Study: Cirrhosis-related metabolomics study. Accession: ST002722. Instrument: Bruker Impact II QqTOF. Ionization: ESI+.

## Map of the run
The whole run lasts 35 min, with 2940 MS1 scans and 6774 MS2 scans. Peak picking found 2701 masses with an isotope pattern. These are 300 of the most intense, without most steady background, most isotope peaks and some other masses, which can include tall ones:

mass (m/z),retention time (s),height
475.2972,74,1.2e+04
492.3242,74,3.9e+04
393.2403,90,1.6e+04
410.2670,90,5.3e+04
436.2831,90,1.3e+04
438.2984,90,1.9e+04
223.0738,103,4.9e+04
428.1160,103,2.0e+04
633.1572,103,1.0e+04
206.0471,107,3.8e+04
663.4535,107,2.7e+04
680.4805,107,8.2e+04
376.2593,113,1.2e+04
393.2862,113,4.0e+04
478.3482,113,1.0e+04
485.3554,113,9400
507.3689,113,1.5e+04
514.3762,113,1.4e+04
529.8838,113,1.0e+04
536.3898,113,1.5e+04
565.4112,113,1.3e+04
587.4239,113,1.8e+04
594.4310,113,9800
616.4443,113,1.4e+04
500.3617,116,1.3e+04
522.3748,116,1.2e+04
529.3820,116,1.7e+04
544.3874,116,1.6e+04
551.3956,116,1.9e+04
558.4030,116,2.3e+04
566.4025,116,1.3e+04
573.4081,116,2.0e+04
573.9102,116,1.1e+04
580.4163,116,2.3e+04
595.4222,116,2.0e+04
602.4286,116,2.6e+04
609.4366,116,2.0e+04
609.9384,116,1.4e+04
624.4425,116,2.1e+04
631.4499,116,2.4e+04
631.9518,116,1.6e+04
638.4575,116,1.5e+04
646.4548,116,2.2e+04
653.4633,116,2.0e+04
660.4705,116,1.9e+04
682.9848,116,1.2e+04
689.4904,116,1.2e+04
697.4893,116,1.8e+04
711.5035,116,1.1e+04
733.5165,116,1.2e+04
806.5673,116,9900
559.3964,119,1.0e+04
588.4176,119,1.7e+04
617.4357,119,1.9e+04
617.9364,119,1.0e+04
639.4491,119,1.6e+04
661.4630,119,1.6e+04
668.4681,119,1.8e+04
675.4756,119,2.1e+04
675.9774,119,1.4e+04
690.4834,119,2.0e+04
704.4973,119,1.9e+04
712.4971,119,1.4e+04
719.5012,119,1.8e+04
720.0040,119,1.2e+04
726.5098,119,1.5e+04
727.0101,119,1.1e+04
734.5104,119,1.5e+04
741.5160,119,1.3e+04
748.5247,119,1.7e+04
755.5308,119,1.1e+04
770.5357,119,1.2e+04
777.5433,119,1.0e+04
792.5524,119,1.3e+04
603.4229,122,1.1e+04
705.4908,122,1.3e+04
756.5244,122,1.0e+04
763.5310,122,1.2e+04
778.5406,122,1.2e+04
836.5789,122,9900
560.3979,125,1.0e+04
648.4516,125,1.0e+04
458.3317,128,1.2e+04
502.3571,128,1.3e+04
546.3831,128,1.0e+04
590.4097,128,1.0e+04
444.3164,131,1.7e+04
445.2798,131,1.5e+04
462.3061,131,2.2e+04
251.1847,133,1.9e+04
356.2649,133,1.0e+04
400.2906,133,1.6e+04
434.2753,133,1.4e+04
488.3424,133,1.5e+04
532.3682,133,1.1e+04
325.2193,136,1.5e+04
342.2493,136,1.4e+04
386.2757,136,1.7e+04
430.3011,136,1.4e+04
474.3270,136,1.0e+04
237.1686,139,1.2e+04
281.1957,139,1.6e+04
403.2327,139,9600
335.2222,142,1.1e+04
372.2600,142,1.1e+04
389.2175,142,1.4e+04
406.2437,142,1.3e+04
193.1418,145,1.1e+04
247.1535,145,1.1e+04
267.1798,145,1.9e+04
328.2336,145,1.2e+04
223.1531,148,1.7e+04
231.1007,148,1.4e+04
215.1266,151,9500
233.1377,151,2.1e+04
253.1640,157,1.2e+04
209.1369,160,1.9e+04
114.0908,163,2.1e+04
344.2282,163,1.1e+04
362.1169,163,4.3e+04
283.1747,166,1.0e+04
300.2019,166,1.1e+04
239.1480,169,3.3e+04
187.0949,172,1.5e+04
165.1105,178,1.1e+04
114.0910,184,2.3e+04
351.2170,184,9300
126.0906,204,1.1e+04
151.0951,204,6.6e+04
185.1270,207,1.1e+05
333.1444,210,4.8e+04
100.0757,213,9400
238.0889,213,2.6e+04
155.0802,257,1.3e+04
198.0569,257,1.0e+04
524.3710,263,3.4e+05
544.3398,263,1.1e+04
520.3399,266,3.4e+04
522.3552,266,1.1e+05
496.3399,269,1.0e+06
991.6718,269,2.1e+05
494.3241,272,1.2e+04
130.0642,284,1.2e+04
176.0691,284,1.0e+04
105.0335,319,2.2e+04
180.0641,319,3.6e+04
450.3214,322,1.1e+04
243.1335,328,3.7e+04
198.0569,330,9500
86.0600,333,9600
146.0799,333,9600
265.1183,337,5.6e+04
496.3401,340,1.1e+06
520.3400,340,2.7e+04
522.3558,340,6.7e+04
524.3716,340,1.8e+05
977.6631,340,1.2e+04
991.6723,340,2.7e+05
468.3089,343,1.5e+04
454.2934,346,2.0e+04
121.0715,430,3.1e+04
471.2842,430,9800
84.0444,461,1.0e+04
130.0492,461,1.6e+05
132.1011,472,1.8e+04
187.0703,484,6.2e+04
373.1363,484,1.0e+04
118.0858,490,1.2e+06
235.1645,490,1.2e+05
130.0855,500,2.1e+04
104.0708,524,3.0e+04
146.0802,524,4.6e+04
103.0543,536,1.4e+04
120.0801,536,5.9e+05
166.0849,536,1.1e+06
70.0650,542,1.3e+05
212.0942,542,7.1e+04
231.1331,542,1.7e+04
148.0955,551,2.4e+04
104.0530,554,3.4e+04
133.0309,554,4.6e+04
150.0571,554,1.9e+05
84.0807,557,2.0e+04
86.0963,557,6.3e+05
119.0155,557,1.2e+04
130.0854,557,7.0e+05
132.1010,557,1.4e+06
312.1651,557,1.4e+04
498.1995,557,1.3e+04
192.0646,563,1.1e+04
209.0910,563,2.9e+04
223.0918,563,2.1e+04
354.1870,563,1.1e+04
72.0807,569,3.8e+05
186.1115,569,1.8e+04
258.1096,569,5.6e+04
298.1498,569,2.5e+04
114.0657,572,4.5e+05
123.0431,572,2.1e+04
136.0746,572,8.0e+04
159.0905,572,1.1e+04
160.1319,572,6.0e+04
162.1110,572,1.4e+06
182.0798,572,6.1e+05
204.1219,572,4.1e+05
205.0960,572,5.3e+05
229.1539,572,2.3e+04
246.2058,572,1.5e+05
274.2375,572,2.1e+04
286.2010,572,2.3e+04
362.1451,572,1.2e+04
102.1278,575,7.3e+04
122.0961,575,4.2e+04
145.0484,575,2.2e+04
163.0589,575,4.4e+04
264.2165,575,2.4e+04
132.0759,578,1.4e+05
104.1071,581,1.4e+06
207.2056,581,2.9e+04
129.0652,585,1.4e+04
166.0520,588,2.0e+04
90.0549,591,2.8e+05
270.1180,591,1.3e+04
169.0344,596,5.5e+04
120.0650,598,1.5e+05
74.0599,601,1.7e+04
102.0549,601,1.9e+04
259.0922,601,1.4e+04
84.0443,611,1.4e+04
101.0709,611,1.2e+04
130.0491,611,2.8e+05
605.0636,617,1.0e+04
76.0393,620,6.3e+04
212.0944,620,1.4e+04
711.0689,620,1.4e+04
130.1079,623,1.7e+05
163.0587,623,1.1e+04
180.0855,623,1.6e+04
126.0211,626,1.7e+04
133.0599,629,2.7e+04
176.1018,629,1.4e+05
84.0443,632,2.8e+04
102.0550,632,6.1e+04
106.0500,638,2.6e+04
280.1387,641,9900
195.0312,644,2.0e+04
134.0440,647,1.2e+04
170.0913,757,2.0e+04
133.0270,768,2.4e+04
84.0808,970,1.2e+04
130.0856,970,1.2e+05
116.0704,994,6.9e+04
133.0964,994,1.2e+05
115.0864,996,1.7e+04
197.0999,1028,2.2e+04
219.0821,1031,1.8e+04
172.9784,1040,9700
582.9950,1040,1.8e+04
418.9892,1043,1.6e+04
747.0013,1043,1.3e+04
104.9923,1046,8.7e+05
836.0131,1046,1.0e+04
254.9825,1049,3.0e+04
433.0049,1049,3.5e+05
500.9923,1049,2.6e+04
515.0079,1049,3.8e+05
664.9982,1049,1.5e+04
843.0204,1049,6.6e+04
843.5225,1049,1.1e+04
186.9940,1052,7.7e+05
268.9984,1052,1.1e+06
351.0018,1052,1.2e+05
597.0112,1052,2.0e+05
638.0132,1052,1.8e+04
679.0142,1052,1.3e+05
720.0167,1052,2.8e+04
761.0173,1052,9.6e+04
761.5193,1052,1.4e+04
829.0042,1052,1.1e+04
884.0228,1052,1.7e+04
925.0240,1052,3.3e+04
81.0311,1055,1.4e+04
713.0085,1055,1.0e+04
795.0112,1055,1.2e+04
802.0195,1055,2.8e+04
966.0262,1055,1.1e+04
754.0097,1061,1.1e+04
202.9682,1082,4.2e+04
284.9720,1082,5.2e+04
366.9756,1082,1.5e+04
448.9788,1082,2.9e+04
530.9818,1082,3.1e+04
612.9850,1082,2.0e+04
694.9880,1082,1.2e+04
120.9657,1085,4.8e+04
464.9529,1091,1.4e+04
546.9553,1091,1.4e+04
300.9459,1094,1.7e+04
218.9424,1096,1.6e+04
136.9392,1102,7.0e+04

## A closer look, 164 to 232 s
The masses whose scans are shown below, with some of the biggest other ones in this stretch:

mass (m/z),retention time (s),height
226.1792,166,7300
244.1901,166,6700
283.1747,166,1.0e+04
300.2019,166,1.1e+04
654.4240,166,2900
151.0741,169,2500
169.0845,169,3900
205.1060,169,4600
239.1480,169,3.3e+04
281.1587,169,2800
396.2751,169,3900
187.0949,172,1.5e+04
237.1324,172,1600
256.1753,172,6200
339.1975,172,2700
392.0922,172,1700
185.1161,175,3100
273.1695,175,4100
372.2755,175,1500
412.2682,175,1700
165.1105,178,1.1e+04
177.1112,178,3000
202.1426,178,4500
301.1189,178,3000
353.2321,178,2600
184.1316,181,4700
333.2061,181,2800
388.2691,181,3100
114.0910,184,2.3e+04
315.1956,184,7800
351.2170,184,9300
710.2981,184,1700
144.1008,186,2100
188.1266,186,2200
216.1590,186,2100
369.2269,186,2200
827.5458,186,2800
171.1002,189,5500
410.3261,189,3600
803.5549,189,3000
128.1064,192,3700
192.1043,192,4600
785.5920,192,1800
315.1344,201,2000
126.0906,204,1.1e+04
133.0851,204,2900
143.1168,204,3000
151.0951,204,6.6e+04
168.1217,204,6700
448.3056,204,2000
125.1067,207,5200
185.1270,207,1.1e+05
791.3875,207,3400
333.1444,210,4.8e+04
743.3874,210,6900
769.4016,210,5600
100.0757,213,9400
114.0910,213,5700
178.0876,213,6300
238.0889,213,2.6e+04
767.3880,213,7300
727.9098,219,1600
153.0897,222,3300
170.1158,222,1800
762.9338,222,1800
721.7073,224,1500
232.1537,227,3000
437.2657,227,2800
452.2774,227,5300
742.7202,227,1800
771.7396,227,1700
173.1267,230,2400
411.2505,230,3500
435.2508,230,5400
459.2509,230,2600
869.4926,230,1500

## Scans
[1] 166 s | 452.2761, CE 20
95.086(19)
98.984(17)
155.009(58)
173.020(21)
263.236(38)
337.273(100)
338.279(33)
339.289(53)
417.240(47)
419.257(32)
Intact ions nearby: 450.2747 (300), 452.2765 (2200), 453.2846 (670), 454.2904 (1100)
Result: Best ion formula, uncertain: C21H43NO7P+. Class: Glycerophospholipids.
Assigned peaks: 95.086 C7H11+ | 98.984 H4O4P+ | 155.009 C3H8O5P+ | 173.020 C3H10O6P+ | 263.236 C18H31O+ | 417.240 C21H38O6P+ (H2O + NH3 lost)

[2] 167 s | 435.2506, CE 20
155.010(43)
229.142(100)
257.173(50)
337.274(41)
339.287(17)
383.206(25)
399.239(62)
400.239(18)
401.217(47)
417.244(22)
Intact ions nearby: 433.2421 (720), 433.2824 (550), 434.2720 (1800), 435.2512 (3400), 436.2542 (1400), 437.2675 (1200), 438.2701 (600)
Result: Comes out with scan 1, and together they fit one molecule, C21H39O7P, as [M+NH4]+ there and [M+H]+ here. That would make the ion C21H40O7P+.
Assigned peaks: 155.010 C3H8O5P+ | 229.142 C12H21O4+ | 257.173 C14H25O4+ | 337.274 C21H37O3+ (H3PO4 lost) | 339.287 C21H39O3+ (HO4P lost) | 417.244 C21H38O6P+ (H2O lost)

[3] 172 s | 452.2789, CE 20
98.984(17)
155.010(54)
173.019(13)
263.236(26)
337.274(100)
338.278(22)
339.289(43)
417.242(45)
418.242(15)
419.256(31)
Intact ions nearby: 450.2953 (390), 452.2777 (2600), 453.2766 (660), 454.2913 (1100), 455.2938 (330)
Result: Best ion formula, uncertain: C21H43NO7P+. Class: Glycerophospholipids.
Assigned peaks: 98.984 H4O4P+ | 155.010 C3H8O5P+ | 173.019 C3H10O6P+ | 263.236 C18H31O+ | 417.242 C21H38O6P+ (H2O + NH3 lost)

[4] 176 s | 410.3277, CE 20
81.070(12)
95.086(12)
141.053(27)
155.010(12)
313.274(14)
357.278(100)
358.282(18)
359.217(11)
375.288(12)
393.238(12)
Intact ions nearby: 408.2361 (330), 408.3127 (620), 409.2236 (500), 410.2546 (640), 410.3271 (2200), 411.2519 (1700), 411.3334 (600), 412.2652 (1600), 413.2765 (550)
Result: Tentatively Deoxycholic acid, CC(CCC(=O)O)C1CCC2C3CCC4CC(O)CCC4(C)C3CC(O)C12C or a related isomer (C24H40O4, [M+NH4]+). Class: Steroids and steroid derivatives.
Chance of each structure for C24H40O4 [M+NH4]+: 0.05 Isodeoxycholic acid, CC(CCC(=O)O)C1CCC2C3C(O)CC4CCCCC4(C)C3CC(O)C12C | 0.05 Deoxycholic acid, CC(CCC(=O)O)C1CCC2C3CCC4CC(O)CCC4(C)C3CC(O)C12C | 0.04 ChenoDeoxyCholic acid, CC(CCC(=O)O)C1CCC2C3C(O)CC4CC(O)CCC4(C)C3CCC12C | 0.03 Hyodeoxycholic acid, CC(CCC(=O)O)C1CCC2C3CC(O)C4CC(O)CCC4(C)C3CCC12C | 0.03 CCC1C(O)C2C3CCC(C(C)CCC(=O)O)C3CCC2C2CCC(O)CC12 | 0.80 other
Assigned peaks: 81.070 C6H9+ | 95.086 C7H11+ | 141.053 C7H9O3+ | 313.274 C19H37O3+ (C5H7NO lost) | 357.278 C24H37O2+ (2 H2O + NH3 lost) | 375.288 C24H39O3+ (H2O + NH3 lost)

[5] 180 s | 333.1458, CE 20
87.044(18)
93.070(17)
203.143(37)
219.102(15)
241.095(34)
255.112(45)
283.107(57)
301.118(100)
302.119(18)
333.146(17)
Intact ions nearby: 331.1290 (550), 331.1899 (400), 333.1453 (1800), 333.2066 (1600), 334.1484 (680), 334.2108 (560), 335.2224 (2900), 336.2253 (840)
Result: Ion C17H21N2O5+, likely [M+H]+ of C17H20N2O5; structure open.
Assigned peaks: 87.044 C4H7O2+ | 93.070 C7H9+ | 203.143 C14H19O+ | 219.102 C13H15O3+ | 241.095 C14H13N2O2+ (C3H8O3 lost) | 255.112 C15H15N2O2+ (C2H6O3 lost) | 283.107 C16H15N2O3+ | 301.118 C16H17N2O4+ (CH4O lost) | 333.146 C17H21N2O5+ (precursor)

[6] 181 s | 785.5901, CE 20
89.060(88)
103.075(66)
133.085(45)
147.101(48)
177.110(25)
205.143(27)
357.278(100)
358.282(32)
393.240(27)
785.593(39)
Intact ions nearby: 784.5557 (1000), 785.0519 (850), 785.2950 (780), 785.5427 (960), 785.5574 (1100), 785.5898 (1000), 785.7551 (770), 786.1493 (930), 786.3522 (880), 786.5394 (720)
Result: Comes out with scan 4, and together they fit one molecule, C24H40O4, as [M+NH4]+ there and [2M+H]+ here. That would make the ion C48H81O8+.
Assigned peaks: 103.075 C5H11O2+ | 147.101 C7H15O3+ | 205.143 C10H21O4+ | 357.278 C24H37O2+ | 393.240 C26H33O3+ | 785.593 C48H81O8+ (precursor)

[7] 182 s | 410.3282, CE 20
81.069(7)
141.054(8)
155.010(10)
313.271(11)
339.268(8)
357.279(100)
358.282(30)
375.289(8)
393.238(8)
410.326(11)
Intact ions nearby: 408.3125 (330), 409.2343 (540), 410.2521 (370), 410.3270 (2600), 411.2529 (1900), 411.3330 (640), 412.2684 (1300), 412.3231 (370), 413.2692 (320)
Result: Ion C24H44NO4+, likely [M+NH4]+ of C24H40O4; structure open. Class: Steroids and steroid derivatives.
Chance of each structure for C24H40O4 [M+NH4]+: 0.20 Deoxycholic acid, CC(CCC(=O)O)C1CCC2C3CCC4CC(O)CCC4(C)C3CC(O)C12C | 0.12 Hyodeoxycholic acid, CC(CCC(=O)O)C1CCC2C3CC(O)C4CC(O)CCC4(C)C3CCC12C | 0.08 ChenoDeoxyCholic acid, CC(CCC(=O)O)C1CCC2C3C(O)CC4CC(O)CCC4(C)C3CCC12C | 0.07 11beta,12beta-Dihydroxy-5beta-cholan-24-oic Acid, CC(CCC(=O)O)C1CCC2C3CCC4CCCCC4(C)C3C(O)C(O)C12C | 0.06 CC(CCC(=O)O)C1CCC2C3CCC4CC(O)CCC4(C)C3C(O)CC12C | 0.47 other
Assigned peaks: 81.069 C6H9+ | 141.054 C7H9O3+ | 313.271 C19H37O3+ (C5H7NO lost) | 339.268 C24H35O+ | 357.279 C24H37O2+ (2 H2O + NH3 lost) | 375.289 C24H39O3+ (H2O + NH3 lost) | 410.326 C24H44NO4+ (precursor)

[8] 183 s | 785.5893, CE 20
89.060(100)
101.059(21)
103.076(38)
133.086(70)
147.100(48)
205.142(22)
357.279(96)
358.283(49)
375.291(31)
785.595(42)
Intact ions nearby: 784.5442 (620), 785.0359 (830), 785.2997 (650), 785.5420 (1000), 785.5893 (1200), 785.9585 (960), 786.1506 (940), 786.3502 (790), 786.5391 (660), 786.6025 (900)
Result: Comes out with scan 4, and together they fit one molecule, C24H40O4, as [M+NH4]+ there and [2M+H]+ here. The ion is then C48H81O8+.
Assigned peaks: 101.059 C5H9O2+ | 103.076 C5H11O2+ | 147.100 C7H15O3+ | 205.142 C10H21O4+ | 357.279 C24H37O2+ | 375.291 C24H39O3+ | 785.595 C48H81O8+ (precursor)

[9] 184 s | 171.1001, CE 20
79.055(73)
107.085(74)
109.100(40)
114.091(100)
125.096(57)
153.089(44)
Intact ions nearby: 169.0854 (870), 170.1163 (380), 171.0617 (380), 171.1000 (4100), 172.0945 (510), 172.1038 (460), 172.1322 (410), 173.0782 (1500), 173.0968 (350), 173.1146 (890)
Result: Best ion formula, uncertain: C9H15O3+. This scan alone may not settle the call.
Assigned peaks: 79.055 C6H7+ (C3H8O3 lost) | 107.085 C8H11+ (CH2O2 + H2O lost) | 109.100 C8H13+ (CH2O3 lost) | 125.096 C8H13O+ (CH2O2 lost) | 153.089 C9H13O2+ (H2O lost)

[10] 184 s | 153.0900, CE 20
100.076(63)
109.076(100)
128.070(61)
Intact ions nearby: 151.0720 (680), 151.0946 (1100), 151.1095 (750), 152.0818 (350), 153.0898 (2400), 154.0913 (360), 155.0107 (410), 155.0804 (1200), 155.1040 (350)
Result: The ion is C9H13O2+. This scan alone may not settle the call. Some main peaks are unassigned, so the spectrum may be mixed.

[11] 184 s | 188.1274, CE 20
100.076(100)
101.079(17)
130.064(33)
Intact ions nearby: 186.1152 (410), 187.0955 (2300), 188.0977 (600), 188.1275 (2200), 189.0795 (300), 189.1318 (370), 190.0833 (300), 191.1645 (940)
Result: Best ion formula, uncertain: C9H18NO3+. Another ion of the same compound would help confirm this.

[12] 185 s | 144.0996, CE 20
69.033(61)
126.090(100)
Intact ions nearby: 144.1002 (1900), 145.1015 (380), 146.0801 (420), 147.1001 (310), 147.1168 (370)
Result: The ion is C7H14NO2+.
Assigned peaks: 69.033 C4H5O+ (C3H9NO lost) | 126.090 C7H12NO+ (H2O lost)

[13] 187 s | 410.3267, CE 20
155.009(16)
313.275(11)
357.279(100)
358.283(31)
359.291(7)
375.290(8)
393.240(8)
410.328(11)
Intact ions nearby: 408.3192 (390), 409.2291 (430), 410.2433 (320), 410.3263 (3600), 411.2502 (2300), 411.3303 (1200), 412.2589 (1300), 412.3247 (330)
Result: Ion C24H44NO4+, likely [M+NH4]+ of C24H40O4; structure open. Class: Steroids and steroid derivatives.
Chance of each structure for C24H40O4 [M+NH4]+: 0.20 Deoxycholic acid, CC(CCC(=O)O)C1CCC2C3CCC4CC(O)CCC4(C)C3CC(O)C12C | 0.12 Hyodeoxycholic acid, CC(CCC(=O)O)C1CCC2C3CC(O)C4CC(O)CCC4(C)C3CCC12C | 0.08 ChenoDeoxyCholic acid, CC(CCC(=O)O)C1CCC2C3C(O)CC4CC(O)CCC4(C)C3CCC12C | 0.07 11beta,12beta-Dihydroxy-5beta-cholan-24-oic Acid, CC(CCC(=O)O)C1CCC2C3CCC4CCCCC4(C)C3C(O)C(O)C12C | 0.06 CC(CCC(=O)O)C1CCC2C3CCC4CC(O)CCC4(C)C3C(O)CC12C | 0.47 other
Assigned peaks: 313.275 C19H37O3+ (C5H7NO lost) | 357.279 C24H37O2+ (2 H2O + NH3 lost) | 375.290 C24H39O3+ (H2O + NH3 lost) | 410.328 C24H44NO4+ (precursor)

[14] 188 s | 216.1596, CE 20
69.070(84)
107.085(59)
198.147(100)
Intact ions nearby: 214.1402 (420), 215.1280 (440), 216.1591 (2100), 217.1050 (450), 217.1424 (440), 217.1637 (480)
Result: The ion is C11H22NO3+.
Assigned peaks: 69.070 C5H9+ | 107.085 C8H11+ | 198.147 C11H20NO2+ (H2O lost)

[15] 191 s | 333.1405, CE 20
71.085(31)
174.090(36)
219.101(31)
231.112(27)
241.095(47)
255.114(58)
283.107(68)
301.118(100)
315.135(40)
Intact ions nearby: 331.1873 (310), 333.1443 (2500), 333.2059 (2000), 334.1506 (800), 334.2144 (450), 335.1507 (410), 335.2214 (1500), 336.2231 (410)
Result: Ion C17H21N2O5+, likely [M+H]+ of C17H20N2O5; structure open. This scan alone may not settle the call.
Assigned peaks: 71.085 C5H11+ | 174.090 C11H12NO+ | 219.101 C13H15O3+ | 231.112 C13H15N2O2+ | 241.095 C14H13N2O2+ (C3H8O3 lost) | 255.114 C15H15N2O2+ (C2H6O3 lost) | 283.107 C16H15N2O3+ | 301.118 C16H17N2O4+ (CH4O lost) | 315.135 C17H19N2O4+ (H2O lost)

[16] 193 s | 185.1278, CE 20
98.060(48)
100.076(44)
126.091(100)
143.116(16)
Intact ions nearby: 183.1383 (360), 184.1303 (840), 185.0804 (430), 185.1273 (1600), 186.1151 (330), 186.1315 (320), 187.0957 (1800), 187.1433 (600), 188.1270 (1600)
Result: [M+H]+ of C9H16N2O2; best candidate, uncertain: N-[3-(2-oxopyrrolidin-1-yl)propyl]acetamide, CC(=O)NCCCN1CCCC1=O.
Chance of each structure for C9H16N2O2 [M+H]+: 0.68 N-[3-(2-oxopyrrolidin-1-yl)propyl]acetamide, CC(=O)NCCCN1CCCC1=O | 0.32 other
Assigned peaks: 98.060 C5H8NO+ (C4H9NO lost) | 100.076 C5H10NO+ (C4H7NO lost) | 126.091 C7H12NO+ (C2H5NO lost) | 143.116 C7H15N2O+ (C2H2O lost)

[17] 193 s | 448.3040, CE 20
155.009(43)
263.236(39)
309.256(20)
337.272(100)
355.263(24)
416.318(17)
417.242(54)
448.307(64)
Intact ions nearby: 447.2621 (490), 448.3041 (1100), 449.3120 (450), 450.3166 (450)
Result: Best ion formula, uncertain: C26H42NO5+. Another ion of the same compound would help confirm this.
Assigned peaks: 263.236 C18H31O+ | 309.256 C23H33+ | 337.272 C21H37O3+ | 355.263 C24H35O2+ (C2H7NO3 lost) | 448.307 C26H42NO5+ (precursor)

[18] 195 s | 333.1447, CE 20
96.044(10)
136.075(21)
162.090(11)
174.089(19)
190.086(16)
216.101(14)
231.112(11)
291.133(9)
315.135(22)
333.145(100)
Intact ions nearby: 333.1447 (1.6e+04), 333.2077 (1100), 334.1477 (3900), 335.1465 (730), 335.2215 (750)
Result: Best ion formula, uncertain: C17H21N2O5+.
Assigned peaks: 96.044 C5H6NO+ | 136.075 C8H10NO+ | 162.090 C10H12NO+ | 174.089 C11H12NO+ | 190.086 C11H12NO2+ | 216.101 C13H14NO2+ | 231.112 C13H15N2O2+ | 291.133 C15H19N2O4+ (C2H2O lost) | 315.135 C17H19N2O4+ (H2O lost) | 333.145 C17H21N2O5+ (precursor)

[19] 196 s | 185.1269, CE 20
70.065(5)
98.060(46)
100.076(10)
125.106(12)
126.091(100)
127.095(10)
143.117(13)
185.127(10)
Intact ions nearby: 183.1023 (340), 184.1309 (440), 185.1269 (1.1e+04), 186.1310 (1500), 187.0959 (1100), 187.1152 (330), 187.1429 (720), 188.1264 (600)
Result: Likely N-[3-(2-oxopyrrolidin-1-yl)propyl]acetamide, CC(=O)NCCCN1CCCC1=O (C9H16N2O2, [M+H]+). Class: Pyrrolidines.
Chance of each structure for C9H16N2O2 [M+H]+: 0.78 N-[3-(2-oxopyrrolidin-1-yl)propyl]acetamide, CC(=O)NCCCN1CCCC1=O | 0.22 other
Assigned peaks: 70.065 C4H8N+ pyrrolinium (proline/pyrrolidine immonium) | 98.060 C5H8NO+ (C4H9NO lost) | 100.076 C5H10NO+ (C4H7NO lost) | 125.106 C7H13N2+ (C2H4O2 lost) | 126.091 C7H12NO+ (piece *CCCN1CCCC1=O) | 143.117 C7H15N2O+ (C2H2O lost) | 185.127 C9H17N2O2+ (precursor)

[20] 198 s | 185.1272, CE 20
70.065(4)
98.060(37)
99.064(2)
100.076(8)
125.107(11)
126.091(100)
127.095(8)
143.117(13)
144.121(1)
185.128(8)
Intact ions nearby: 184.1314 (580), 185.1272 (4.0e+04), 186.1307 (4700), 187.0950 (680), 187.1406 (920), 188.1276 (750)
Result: Likely N-[3-(2-oxopyrrolidin-1-yl)propyl]acetamide, CC(=O)NCCCN1CCCC1=O (C9H16N2O2, [M+H]+). Class: Pyrrolidines.
Chance of each structure for C9H16N2O2 [M+H]+: 0.78 N-[3-(2-oxopyrrolidin-1-yl)propyl]acetamide, CC(=O)NCCCN1CCCC1=O | 0.22 other
Assigned peaks: 70.065 C4H8N+ pyrrolinium (proline/pyrrolidine immonium) | 98.060 C5H8NO+ (C4H9NO lost) | 100.076 C5H10NO+ (C4H7NO lost) | 125.107 C7H13N2+ (C2H4O2 lost) | 126.091 C7H12NO+ (piece *CCCN1CCCC1=O) | 143.117 C7H15N2O+ (C2H2O lost) | 185.128 C9H17N2O2+ (precursor)

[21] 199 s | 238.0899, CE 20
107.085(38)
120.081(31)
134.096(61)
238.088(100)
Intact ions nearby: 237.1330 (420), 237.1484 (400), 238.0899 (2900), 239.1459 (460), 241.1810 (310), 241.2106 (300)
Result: Ion C12H16NO2S+, likely [M+H]+ of C12H15NO2S; structure open. Class: Carboxylic acids and derivatives. This scan alone may not settle the call.
Chance of each structure for C12H15NO2S [M+H]+: 0.28 2-(3,5-dimethylphenyl)-1,3-thiazolidine-4-carboxylic acid, Cc1cc(C)cc(C2NC(C(=O)O)CS2)c1 | 0.24 2-(3,4-dimethylphenyl)-1,3-thiazolidine-4-carboxylic acid, Cc1ccc(C2NC(C(=O)O)CS2)cc1C | 0.03 2-(2,5-dimethylphenyl)-1,3-thiazolidine-4-carboxylic acid, Cc1ccc(C)c(C2NC(C(=O)O)CS2)c1 | 0.45 other
Assigned peaks: 107.085 C8H11+ | 120.081 C8H10N+ | 134.096 C9H12N+ | 238.088 C12H16NO2S+ (precursor)

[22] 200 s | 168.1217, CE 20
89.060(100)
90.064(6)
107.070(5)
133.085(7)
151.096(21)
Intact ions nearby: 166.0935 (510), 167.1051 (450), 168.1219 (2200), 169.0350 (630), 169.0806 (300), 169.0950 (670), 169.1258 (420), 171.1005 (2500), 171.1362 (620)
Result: Likely Triethylene glycol, OCCOCCOCCO (C6H14O4, [M+NH4]+). Class: Organooxygen compounds.
Chance of each structure for C6H14O4 [M+NH4]+: 0.81 Triethylene glycol, OCCOCCOCCO | 0.19 other
Assigned peaks: 89.060 C4H9O2+ (piece *CCOCCO) | 107.070 C4H11O3+ (piece *OCCOCCO) | 133.085 C6H13O3+ (H2O + NH3 lost) | 151.096 C6H15O4+ (NH3 lost)

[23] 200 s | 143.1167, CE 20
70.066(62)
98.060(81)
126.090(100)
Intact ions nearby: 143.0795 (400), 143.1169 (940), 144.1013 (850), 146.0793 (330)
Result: Comes out with scan 19, whose fragments include this mass, so it may be a piece formed before the scan. Without that clue: Likely 1-(3-aminopropyl)pyrrolidin-2-one, NCCCN1CCCC1=O (C7H14N2O, [M+H]+). Class: Pyrrolidines.
Chance of each structure for C7H14N2O [M+H]+: 0.77 1-(3-aminopropyl)pyrrolidin-2-one, NCCCN1CCCC1=O | 0.23 other
Assigned peaks: 70.066 C4H8N+ pyrrolinium (proline/pyrrolidine immonium) | 98.060 C5H8NO+ (C2H7N lost) | 126.090 C7H12NO+ (NH3 lost)

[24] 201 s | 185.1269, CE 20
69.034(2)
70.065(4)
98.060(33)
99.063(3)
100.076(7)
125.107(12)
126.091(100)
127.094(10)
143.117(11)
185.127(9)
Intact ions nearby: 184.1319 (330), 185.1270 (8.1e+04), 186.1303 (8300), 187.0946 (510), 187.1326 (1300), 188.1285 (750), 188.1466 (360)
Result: Likely N-[3-(2-oxopyrrolidin-1-yl)propyl]acetamide, CC(=O)NCCCN1CCCC1=O (C9H16N2O2, [M+H]+). Class: Pyrrolidines.
Chance of each structure for C9H16N2O2 [M+H]+: 0.78 N-[3-(2-oxopyrrolidin-1-yl)propyl]acetamide, CC(=O)NCCCN1CCCC1=O | 0.22 other
Assigned peaks: 70.065 C4H8N+ pyrrolinium (proline/pyrrolidine immonium) | 98.060 C5H8NO+ (C4H9NO lost) | 100.076 C5H10NO+ (C4H7NO lost) | 125.107 C7H13N2+ (C2H4O2 lost) | 126.091 C7H12NO+ (piece *CCCN1CCCC1=O) | 143.117 C7H15N2O+ (C2H2O lost) | 185.127 C9H17N2O2+ (precursor)

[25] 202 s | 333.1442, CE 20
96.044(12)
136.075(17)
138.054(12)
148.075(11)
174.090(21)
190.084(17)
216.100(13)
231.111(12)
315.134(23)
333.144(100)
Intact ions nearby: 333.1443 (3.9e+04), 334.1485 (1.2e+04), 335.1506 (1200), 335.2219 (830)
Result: Best ion formula, uncertain: C17H21N2O5+.
Assigned peaks: 96.044 C5H6NO+ | 136.075 C8H10NO+ | 138.054 C7H8NO2+ | 148.075 C9H10NO+ | 174.090 C11H12NO+ | 190.084 C11H12NO2+ | 216.100 C13H14NO2+ | 231.111 C13H15N2O2+ | 315.134 C17H19N2O4+ (H2O lost) | 333.144 C17H21N2O5+ (precursor)

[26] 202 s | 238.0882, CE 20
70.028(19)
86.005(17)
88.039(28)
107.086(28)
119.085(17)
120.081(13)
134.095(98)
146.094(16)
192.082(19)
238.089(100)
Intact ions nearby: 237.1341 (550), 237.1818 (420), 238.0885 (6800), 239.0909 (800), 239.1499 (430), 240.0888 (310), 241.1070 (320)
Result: Tentatively 2-(3,4-dimethylphenyl)-1,3-thiazolidine-4-carboxylic acid, Cc1ccc(C2NC(C(=O)O)CS2)cc1C or a related isomer (C12H15NO2S, [M+H]+). Class: Carboxylic acids and derivatives.
Assigned peaks: 70.028 C3H4NO+ | 86.005 C3H4NS+ | 88.039 C3H6NO2+ | 107.086 C8H11+ | 119.085 C9H11+ | 120.081 C8H10N+ | 134.095 C9H12N+ | 146.094 C10H12N+ (C2H4O2S lost) | 192.082 C11H14NS+ (CH2O2 lost) | 238.089 C12H16NO2S+ (precursor)

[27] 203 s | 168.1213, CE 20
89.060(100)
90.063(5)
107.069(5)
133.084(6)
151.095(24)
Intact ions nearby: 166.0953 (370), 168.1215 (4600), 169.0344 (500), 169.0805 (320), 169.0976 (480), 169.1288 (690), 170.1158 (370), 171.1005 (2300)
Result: Likely Triethylene glycol, OCCOCCOCCO (C6H14O4, [M+NH4]+). Class: Organooxygen compounds.
Chance of each structure for C6H14O4 [M+NH4]+: 0.81 Triethylene glycol, OCCOCCOCCO | 0.19 other
Assigned peaks: 89.060 C4H9O2+ (piece *CCOCCO) | 107.069 C4H11O3+ (piece *OCCOCCO) | 133.084 C6H13O3+ (H2O + NH3 lost) | 151.095 C6H15O4+ (NH3 lost)

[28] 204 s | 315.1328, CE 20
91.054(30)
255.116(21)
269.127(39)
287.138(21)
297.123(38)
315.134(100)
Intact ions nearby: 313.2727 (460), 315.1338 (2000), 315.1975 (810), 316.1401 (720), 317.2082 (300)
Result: Best ion formula, uncertain: C17H19N2O4+.
Assigned peaks: 91.054 C7H7+ | 269.127 C16H17N2O2+ (CH2O2 lost) | 287.138 C16H19N2O3+ (CO lost) | 297.123 C17H17N2O3+ (H2O lost) | 315.134 C17H19N2O4+ (precursor)

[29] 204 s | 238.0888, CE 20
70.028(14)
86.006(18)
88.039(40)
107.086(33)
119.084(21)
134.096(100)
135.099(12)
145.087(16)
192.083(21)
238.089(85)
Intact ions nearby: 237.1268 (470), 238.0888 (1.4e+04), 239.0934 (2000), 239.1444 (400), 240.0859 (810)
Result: Tentatively 2-(3,4-dimethylphenyl)-1,3-thiazolidine-4-carboxylic acid, Cc1ccc(C2NC(C(=O)O)CS2)cc1C or a related isomer (C12H15NO2S, [M+H]+). Class: Carboxylic acids and derivatives.
Assigned peaks: 70.028 C3H4NO+ | 86.006 C3H4NS+ | 88.039 C3H6NO2+ | 107.086 C8H11+ | 119.084 C9H11+ | 134.096 C9H12N+ | 192.083 C11H14NS+ (CH2O2 lost) | 238.089 C12H16NO2S+ (precursor)

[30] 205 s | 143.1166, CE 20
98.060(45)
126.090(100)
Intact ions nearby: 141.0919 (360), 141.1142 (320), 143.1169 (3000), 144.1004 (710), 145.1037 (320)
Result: Comes out with scan 19, whose fragments include this mass, so it may be a piece formed before the scan. Without that clue: Likely 1-(3-aminopropyl)pyrrolidin-2-one, NCCCN1CCCC1=O (C7H14N2O, [M+H]+). Class: Pyrrolidines.
Chance of each structure for C7H14N2O [M+H]+: 0.75 1-(3-aminopropyl)pyrrolidin-2-one, NCCCN1CCCC1=O | 0.25 other
Assigned peaks: 98.060 C5H8NO+ (C2H7N lost) | 126.090 C7H12NO+ (NH3 lost)

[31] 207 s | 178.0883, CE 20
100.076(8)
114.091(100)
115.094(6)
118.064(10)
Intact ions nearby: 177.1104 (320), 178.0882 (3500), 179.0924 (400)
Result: Best ion formula, uncertain: C7H14NO4+. The selected precursor is its M+2 isotope peak.

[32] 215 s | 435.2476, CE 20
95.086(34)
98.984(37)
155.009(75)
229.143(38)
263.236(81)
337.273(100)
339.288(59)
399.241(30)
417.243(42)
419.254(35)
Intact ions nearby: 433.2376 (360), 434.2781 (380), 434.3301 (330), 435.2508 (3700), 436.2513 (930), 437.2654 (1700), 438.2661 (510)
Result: This mass peaks at the same time as that of scan 1, and together they fit one molecule, C21H39O7P, as [M+NH4]+ there and [M+H]+ here. Likely the lipid LPA 18:2 (C21H39O7P, [M+H]+).
Assigned peaks: 95.086 C7H11+ | 98.984 H4O4P+ | 155.009 C3H8O5P+ | 229.143 C12H21O4+ | 263.236 C18H31O+ | 337.273 C21H37O3+ (H3PO4 lost) | 339.288 C21H39O3+ (HO4P lost) | 417.243 C21H38O6P+ (H2O lost)

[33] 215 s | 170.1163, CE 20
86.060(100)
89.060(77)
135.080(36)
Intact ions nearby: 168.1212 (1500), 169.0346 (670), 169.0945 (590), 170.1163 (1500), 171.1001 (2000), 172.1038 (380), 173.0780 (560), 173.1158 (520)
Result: Best ion formula, uncertain: C9H16NO2+. This scan alone may not settle the call.
Assigned peaks: 86.060 C4H8NO+ (C5H8O lost) | 135.080 C9H11O+ (H2O + NH3 lost)

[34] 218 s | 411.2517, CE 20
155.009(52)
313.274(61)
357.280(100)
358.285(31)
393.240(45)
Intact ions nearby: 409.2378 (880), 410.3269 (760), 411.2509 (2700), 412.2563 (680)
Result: The ion is C19H40O7P+. Class: Glycerophospholipids.
Assigned peaks: 155.009 C3H8O5P+ | 313.274 C19H37O3+ (H3PO4 lost) | 393.240 C19H38O6P+ (H2O lost)

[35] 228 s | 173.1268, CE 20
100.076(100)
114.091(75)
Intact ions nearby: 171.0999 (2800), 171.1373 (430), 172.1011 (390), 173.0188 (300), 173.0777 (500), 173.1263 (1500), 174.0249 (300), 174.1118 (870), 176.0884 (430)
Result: Ion C8H17N2O2+, likely [M+H]+ of C8H16N2O2; structure open. This scan alone may not settle the call.
Chance of each structure for C8H16N2O2 [M+H]+: 0.20 N-(4-acetamidobutyl)acetamide, CC(=O)NCCCCNC(C)=O | 0.80 other
Assigned peaks: 100.076 C5H10NO+ (C3H7NO lost) | 114.091 C6H12NO+ (C2H5NO lost)

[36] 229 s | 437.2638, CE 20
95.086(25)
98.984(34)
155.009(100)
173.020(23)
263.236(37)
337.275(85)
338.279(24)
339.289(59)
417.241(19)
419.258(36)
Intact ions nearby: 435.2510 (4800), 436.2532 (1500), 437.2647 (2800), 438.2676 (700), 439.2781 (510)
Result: Tentatively the lipid LPA 18:1 (C21H41O7P, [M+H]+).
Assigned peaks: 95.086 C7H11+ | 98.984 H4O4P+ | 155.009 C3H8O5P+ | 173.020 C3H10O6P+ | 263.236 C18H31O+ | 337.275 C21H37O3+ | 339.289 C21H39O3+ (H3PO4 lost) | 419.258 C21H40O6P+ (H2O lost)

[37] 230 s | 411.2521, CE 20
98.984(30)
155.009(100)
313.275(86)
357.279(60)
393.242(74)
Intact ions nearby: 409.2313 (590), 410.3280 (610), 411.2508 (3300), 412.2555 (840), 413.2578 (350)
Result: Tentatively the lipid LPA 16:0 (C19H39O7P, [M+H]+).
Assigned peaks: 98.984 H4O4P+ | 155.009 C3H8O5P+ | 313.275 C19H37O3+ (H3PO4 lost) | 393.242 C19H38O6P+ (H2O lost)

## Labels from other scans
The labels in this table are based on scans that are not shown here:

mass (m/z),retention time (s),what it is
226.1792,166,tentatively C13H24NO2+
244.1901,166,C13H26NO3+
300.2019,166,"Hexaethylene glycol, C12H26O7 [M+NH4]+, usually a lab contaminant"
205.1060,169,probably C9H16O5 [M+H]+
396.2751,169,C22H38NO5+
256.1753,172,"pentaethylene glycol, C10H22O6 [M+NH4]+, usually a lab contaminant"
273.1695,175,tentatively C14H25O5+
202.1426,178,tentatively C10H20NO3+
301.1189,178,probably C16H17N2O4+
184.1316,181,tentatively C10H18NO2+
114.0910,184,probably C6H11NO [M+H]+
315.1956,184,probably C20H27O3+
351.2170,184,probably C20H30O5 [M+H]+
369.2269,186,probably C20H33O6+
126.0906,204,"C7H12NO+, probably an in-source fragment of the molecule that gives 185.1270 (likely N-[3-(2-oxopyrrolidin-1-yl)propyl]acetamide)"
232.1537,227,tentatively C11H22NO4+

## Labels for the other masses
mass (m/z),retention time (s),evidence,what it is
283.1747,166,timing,"probably [M+H]+ of the molecule that gives 300.2019 (Hexaethylene glycol), usually a lab contaminant"
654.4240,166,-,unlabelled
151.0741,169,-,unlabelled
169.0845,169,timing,probably [M+H-2H2O]+ of the molecule that gives 205.1060 (C9H16O5)
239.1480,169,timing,"probably [M+H]+ of the molecule that gives 256.1753 (pentaethylene glycol), usually a lab contaminant"
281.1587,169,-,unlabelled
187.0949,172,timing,probably [M+H-H2O]+ of the molecule that gives 205.1060 (C9H16O5)
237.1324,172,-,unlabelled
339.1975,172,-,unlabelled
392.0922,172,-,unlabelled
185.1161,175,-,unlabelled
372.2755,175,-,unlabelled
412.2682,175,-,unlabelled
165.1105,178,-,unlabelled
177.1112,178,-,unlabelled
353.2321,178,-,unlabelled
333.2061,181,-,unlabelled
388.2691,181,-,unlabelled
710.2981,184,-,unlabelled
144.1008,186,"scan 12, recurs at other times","C7H14NO2+ (perhaps background, or a peak's tail)"
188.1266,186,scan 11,tentatively C9H18NO3+
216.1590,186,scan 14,C11H22NO3+
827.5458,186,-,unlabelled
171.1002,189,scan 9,tentatively C9H15O3+
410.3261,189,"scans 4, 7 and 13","tentatively Deoxycholic acid or an isomer, C24H40O4 [M+NH4]+"
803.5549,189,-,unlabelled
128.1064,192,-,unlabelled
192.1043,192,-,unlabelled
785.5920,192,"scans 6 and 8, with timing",probably [2M+H]+ of the molecule that gives 410.3261 (tentatively Deoxycholic acid or an isomer)
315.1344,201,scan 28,tentatively C17H19N2O4+
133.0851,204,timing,"probably [M+H-H2O]+ of the molecule that gives 168.1217 (likely Triethylene glycol), usually a lab contaminant"
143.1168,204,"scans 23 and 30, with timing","likely 1-(3-aminopropyl)pyrrolidin-2-one, C7H14N2O [M+H]+, though it may just be an in-source fragment of the molecule that gives 185.1270 (likely N-[3-(2-oxopyrrolidin-1-yl)propyl]acetamide)"
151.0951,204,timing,"probably [M+H]+ of the molecule that gives 168.1217 (likely Triethylene glycol), usually a lab contaminant"
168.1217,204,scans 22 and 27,"likely Triethylene glycol, C6H14O4 [M+NH4]+, usually a lab contaminant"
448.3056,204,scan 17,tentatively C26H42NO5+
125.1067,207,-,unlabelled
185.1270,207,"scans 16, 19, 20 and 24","likely N-[3-(2-oxopyrrolidin-1-yl)propyl]acetamide, C9H16N2O2 [M+H]+"
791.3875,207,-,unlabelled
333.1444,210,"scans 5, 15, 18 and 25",probably C17H20N2O5 [M+H]+
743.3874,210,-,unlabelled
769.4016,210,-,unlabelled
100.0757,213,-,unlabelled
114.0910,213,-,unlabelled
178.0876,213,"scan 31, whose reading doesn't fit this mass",unlabelled
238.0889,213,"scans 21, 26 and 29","tentatively 2-(3,4-dimethylphenyl)-1,3-thiazolidine-4-carboxylic acid or an isomer, C12H15NO2S [M+H]+"
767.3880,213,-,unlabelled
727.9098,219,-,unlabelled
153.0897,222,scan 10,probably C9H13O2+ (the spectrum may be mixed)
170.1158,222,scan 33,tentatively C9H16NO2+
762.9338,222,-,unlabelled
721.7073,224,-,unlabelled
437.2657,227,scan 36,"tentatively LPA 18:1, C21H41O7P [M+H]+"
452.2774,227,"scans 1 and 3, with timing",probably [M+NH4]+ of the molecule that gives 435.2508 (likely LPA 18:2)
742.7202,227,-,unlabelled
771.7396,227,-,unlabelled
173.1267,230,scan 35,probably C8H16N2O2 [M+H]+
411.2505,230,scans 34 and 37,"tentatively LPA 16:0, C19H39O7P [M+H]+"
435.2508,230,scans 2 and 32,"likely LPA 18:2, C21H39O7P [M+H]+"
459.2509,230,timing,probably [M+Na]+ of the molecule that gives 437.2657 (tentatively LPA 18:1)
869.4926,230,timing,probably [2M+H]+ of the molecule that gives 435.2508 (likely LPA 18:2)

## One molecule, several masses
- At 166 s, 2 masses probably come from one molecule, Hexaethylene glycol (C12H26O7), usually a lab contaminant: 300.2019 [M+NH4]+ and 283.1747 [M+H]+.
- At 169 s, 3 masses probably come from one molecule, C9H16O5: 205.1060 [M+H]+, 187.0949 [M+H-H2O]+ and 169.0845 [M+H-2H2O]+.
- At 172 s, 2 masses probably come from one molecule, pentaethylene glycol (C10H22O6), usually a lab contaminant: 256.1753 [M+NH4]+ and 239.1480 [M+H]+.
- At 189 s, 2 masses probably come from one molecule, tentatively Deoxycholic acid or an isomer (C24H40O4): 410.3261 [M+NH4]+ and 785.5920 [2M+H]+.
- At 204 s, 3 masses probably come from one molecule, likely Triethylene glycol (C6H14O4), usually a lab contaminant: 168.1217 [M+NH4]+, 151.0951 [M+H]+ and 133.0851 [M+H-H2O]+.
- At 207 s, 2 masses probably come from one molecule, likely N-[3-(2-oxopyrrolidin-1-yl)propyl]acetamide (C9H16N2O2): 185.1270 [M+H]+ and 126.0906 fragment.
- At 227 s, 2 masses probably come from one molecule, tentatively LPA 18:1 (C21H41O7P): 437.2657 [M+H]+ and 459.2509 [M+Na]+.
- At 230 s, 3 masses probably come from one molecule, likely LPA 18:2 (C21H39O7P): 435.2508 [M+H]+, 452.2774 [M+NH4]+ and 869.4926 [2M+H]+.